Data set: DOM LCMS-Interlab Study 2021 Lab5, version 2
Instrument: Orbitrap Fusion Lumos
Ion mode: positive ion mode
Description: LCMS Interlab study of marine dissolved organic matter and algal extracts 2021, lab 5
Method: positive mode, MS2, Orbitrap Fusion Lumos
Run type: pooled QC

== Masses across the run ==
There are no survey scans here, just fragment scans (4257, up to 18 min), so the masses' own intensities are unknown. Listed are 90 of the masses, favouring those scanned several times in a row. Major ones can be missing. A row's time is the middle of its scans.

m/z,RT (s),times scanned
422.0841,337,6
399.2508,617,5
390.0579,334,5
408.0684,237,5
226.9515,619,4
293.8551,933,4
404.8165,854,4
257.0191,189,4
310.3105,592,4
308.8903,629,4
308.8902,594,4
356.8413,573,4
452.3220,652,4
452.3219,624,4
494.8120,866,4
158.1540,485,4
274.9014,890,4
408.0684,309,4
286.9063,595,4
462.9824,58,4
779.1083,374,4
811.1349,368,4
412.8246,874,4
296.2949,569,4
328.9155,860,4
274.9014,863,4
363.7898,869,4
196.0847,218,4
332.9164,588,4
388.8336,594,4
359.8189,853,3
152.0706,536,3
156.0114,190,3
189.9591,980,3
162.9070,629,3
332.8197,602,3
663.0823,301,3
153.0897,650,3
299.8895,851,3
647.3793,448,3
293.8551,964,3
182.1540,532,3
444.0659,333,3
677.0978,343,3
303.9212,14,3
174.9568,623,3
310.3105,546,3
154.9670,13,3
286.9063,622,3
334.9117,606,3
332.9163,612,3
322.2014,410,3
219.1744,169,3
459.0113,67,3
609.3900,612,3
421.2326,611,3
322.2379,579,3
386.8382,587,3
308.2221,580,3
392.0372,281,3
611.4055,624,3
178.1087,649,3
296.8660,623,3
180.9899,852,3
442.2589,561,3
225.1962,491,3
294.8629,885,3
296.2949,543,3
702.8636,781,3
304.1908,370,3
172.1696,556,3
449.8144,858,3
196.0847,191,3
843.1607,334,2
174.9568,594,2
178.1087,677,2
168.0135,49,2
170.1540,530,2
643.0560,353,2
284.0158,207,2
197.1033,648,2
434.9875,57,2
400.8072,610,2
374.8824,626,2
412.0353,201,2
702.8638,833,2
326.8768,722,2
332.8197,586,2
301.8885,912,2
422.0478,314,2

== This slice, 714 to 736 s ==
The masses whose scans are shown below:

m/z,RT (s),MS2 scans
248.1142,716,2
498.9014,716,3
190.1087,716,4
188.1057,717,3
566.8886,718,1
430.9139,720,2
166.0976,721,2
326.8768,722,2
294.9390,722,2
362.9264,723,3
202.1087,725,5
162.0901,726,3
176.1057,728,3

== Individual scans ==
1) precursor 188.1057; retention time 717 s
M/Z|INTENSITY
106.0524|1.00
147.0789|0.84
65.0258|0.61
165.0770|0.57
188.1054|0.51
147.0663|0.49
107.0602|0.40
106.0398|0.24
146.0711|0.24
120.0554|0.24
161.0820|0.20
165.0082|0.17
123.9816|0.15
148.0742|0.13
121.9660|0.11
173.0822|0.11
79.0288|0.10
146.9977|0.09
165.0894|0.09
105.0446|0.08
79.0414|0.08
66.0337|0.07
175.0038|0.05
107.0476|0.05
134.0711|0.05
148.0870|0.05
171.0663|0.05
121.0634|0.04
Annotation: Formula: undetermined. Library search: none.

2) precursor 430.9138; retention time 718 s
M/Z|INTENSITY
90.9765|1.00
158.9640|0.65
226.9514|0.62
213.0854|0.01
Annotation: Reads as salt cluster ion.

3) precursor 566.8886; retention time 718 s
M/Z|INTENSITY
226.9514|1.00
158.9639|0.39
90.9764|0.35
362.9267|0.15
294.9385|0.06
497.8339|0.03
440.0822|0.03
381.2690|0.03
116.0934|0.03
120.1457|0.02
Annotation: Reads as salt cluster ion.

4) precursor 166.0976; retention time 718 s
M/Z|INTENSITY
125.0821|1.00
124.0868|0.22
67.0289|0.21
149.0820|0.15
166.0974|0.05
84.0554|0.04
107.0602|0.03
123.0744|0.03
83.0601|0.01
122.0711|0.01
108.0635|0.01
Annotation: Ion formula probably C8H12N3O+. This spectrum alone may not be enough to confirm it.

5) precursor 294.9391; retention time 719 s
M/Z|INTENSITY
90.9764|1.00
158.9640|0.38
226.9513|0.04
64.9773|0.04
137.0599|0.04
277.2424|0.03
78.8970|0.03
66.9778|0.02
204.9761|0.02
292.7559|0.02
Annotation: Reads as salt cluster ion.

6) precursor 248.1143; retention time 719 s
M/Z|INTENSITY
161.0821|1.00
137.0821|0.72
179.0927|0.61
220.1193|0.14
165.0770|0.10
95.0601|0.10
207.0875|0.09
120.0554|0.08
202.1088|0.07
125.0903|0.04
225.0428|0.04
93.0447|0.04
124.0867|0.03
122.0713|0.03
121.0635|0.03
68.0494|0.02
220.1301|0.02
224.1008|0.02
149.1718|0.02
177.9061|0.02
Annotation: Ion formula probably C11H14N5O2+.
Fragment ions:
  95.0601: C5H7N2+ loss of C6H7N3O2
  120.0554: C6H6N3+ loss of C5H8N2O2
  137.0821: C6H9N4+ loss of C5H5NO2
  161.0821: C8H9N4+ loss of C3H5NO2
  165.0770: C7H9N4O+ loss of C4H5NO
  179.0927: C8H11N4O+ loss of C3H3NO
  202.1088: C10H12N5+ loss of CH2O2
  207.0875: C9H11N4O2+ loss of C2H3N
  220.1193: C10H14N5O+ loss of CO

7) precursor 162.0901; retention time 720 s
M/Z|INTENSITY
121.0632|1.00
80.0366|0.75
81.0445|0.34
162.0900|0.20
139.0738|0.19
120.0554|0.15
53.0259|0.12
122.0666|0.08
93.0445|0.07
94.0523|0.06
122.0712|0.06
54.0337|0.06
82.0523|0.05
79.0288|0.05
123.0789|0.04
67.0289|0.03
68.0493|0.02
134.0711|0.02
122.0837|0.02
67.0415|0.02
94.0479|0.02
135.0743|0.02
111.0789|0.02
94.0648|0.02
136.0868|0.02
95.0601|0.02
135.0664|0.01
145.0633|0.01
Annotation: Formula: undetermined. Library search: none.

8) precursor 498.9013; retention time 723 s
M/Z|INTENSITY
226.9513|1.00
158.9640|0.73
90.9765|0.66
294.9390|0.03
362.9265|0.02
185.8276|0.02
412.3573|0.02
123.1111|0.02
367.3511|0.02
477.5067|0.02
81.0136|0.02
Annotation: Reads as salt cluster ion.

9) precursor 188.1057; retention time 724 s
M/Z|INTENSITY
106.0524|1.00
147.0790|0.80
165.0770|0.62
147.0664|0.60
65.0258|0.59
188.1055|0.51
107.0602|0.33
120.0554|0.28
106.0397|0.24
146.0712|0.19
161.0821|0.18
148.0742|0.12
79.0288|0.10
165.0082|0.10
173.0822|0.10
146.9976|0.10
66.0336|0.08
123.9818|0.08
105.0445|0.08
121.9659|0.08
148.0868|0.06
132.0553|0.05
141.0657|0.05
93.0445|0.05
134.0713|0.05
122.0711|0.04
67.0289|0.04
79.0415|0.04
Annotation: Formula: undetermined. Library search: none.

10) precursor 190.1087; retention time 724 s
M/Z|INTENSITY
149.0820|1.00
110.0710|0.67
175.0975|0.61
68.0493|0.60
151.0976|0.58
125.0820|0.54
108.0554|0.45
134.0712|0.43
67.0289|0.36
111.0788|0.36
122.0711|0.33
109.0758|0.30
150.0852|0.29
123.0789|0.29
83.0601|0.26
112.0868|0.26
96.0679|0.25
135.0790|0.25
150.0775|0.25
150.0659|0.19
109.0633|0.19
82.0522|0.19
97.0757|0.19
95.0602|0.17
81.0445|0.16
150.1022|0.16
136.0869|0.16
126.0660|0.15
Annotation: The ion is C9H12N5+. This scan alone may not settle the call.
Fragment ions:
  67.0289: C3H3N2+ loss of C6H9N3
  68.0493: C4H6N+ loss of C5H6N4
  81.0445: C4H5N2+ loss of C5H7N3
  83.0601: C4H7N2+ loss of C5H5N3
  95.0602: C5H7N2+ loss of C4H5N3
  97.0757: C5H9N2+ loss of C4H3N3
  108.0554: C5H6N3+ loss of C4H6N2
  109.0633: C5H7N3+•
  109.0758: C6H9N2+ loss of C3H3N3
  110.0710: C5H8N3+ loss of C4H4N2
  112.0868: C5H10N3+ loss of C4H2N2
  122.0711: C6H8N3+ loss of C3H4N2
  123.0789: C6H9N3+•
  125.0820: C5H9N4+ loss of C4H3N
  134.0712: C7H8N3+ loss of C2H4N2
  135.0790: C7H9N3+•
  136.0869: C7H10N3+ loss of C2H2N2
  149.0820: C7H9N4+ loss of C2H3N
  150.0775: C6H8N5+ loss of C3H4
  150.1022: C8H12N3+ loss of CN2
  151.0976: C7H11N4+ loss of C2HN

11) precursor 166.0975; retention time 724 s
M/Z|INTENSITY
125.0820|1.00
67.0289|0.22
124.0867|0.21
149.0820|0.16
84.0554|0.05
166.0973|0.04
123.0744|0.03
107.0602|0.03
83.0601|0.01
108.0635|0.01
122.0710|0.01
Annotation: Ion formula probably C8H12N3O+. This spectrum alone may not be enough to confirm it. Some main peaks are unassigned, so the spectrum may be mixed.

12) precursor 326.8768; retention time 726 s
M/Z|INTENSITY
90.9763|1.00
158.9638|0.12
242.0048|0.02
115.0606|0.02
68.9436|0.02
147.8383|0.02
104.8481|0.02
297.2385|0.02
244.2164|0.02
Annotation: Reads as inorganic or metal-containing ion.

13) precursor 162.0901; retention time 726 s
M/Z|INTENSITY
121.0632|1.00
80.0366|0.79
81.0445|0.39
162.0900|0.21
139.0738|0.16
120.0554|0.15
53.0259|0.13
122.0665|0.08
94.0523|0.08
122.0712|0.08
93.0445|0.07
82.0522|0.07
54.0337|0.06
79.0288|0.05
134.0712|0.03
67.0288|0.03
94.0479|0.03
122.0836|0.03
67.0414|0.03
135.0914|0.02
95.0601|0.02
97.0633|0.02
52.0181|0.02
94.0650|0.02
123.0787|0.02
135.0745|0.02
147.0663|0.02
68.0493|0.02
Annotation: Formula: undetermined. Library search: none.

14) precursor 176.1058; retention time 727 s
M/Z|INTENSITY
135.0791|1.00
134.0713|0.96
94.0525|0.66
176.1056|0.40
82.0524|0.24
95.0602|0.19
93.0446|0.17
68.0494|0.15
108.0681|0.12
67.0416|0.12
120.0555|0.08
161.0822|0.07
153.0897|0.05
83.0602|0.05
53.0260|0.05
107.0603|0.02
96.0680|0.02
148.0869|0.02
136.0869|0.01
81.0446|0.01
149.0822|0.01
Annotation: Formula: undetermined. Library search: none.

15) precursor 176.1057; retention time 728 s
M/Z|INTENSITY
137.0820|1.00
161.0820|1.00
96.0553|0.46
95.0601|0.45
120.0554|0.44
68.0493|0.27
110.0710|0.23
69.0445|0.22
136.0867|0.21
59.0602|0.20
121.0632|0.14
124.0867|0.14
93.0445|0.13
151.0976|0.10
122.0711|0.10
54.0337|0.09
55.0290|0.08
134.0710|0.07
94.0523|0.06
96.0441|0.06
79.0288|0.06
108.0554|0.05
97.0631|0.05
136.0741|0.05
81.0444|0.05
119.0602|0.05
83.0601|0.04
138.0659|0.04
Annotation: Formula: undetermined. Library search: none.

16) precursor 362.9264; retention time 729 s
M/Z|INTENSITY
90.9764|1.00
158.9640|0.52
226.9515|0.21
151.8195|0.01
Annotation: Reads as salt cluster ion.

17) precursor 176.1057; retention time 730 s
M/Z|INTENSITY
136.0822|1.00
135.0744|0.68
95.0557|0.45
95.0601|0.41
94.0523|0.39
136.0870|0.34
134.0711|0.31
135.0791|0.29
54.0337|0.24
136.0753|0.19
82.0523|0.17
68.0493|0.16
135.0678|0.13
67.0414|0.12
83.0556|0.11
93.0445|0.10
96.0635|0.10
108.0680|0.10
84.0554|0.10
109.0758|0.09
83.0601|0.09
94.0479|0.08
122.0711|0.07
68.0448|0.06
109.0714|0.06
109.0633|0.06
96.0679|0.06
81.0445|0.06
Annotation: Formula: undetermined. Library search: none.

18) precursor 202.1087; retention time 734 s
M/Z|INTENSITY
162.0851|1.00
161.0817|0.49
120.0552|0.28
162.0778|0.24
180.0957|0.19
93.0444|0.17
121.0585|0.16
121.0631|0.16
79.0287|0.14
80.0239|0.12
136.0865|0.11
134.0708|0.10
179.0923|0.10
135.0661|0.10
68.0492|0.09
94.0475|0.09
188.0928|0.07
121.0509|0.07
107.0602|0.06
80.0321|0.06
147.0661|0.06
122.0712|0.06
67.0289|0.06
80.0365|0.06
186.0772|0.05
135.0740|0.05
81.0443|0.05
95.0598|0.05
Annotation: The ion is C10H12N5+. This scan alone may not settle the call.
Fragment ions:
  67.0289: C3H3N2+ loss of C7H9N3
  68.0492: C4H6N+ loss of C6H6N4
  79.0287: C4H3N2+ loss of C6H9N3
  80.0239: C3H2N3+ loss of C7H10N2
  81.0443: C4H5N2+ loss of C6H7N3
  93.0444: C5H5N2+ loss of C5H7N3
  95.0598: C5H7N2+ loss of C5H5N3
  107.0602: C6H7N2+ loss of C4H5N3
  120.0552: C6H6N3+ loss of C4H6N2
  121.0509: C5H5N4+ loss of C5H7N
  121.0631: C6H7N3+•
  122.0712: C6H8N3+ loss of C4H4N2
  134.0708: C7H8N3+ loss of C3H4N2
  135.0661: C6H7N4+ loss of C4H5N
  136.0865: C7H10N3+ loss of C3H2N2
  147.0661: C7H7N4+ loss of C3H5N
  161.0817: C8H9N4+ loss of C2H3N
  162.0778: C7H8N5+ loss of C3H4
  186.0772: C9H8N5+ loss of CH4
  188.0928: C9H10N5+ loss of CH2

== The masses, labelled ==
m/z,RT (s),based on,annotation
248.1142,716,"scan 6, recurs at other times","tentatively C11H14N5O2+ (perhaps background, or a peak's tail)"
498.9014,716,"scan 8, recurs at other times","probably a salt cluster ion (perhaps background, or a peak's tail)"
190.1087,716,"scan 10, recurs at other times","probably C9H12N5+ (perhaps background, or a peak's tail)"
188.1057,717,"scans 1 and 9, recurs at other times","not assigned (perhaps background, or a peak's tail)"
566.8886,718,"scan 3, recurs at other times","probably a salt cluster ion (perhaps background, or a peak's tail)"
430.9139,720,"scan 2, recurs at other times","probably a salt cluster ion (perhaps background, or a peak's tail)"
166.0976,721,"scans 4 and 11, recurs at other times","tentatively C8H12N3O+ (perhaps background, or a peak's tail)"
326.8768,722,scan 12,probably an inorganic or metal-containing ion
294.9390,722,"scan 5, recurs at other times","probably a salt cluster ion (perhaps background, or a peak's tail)"
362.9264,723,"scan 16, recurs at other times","probably a salt cluster ion (perhaps background, or a peak's tail)"
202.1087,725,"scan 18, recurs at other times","probably C10H12N5+ (perhaps background, or a peak's tail)"
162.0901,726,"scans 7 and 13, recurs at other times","not assigned (perhaps background, or a peak's tail)"
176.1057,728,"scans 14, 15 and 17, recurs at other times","not assigned (perhaps background, or a peak's tail)"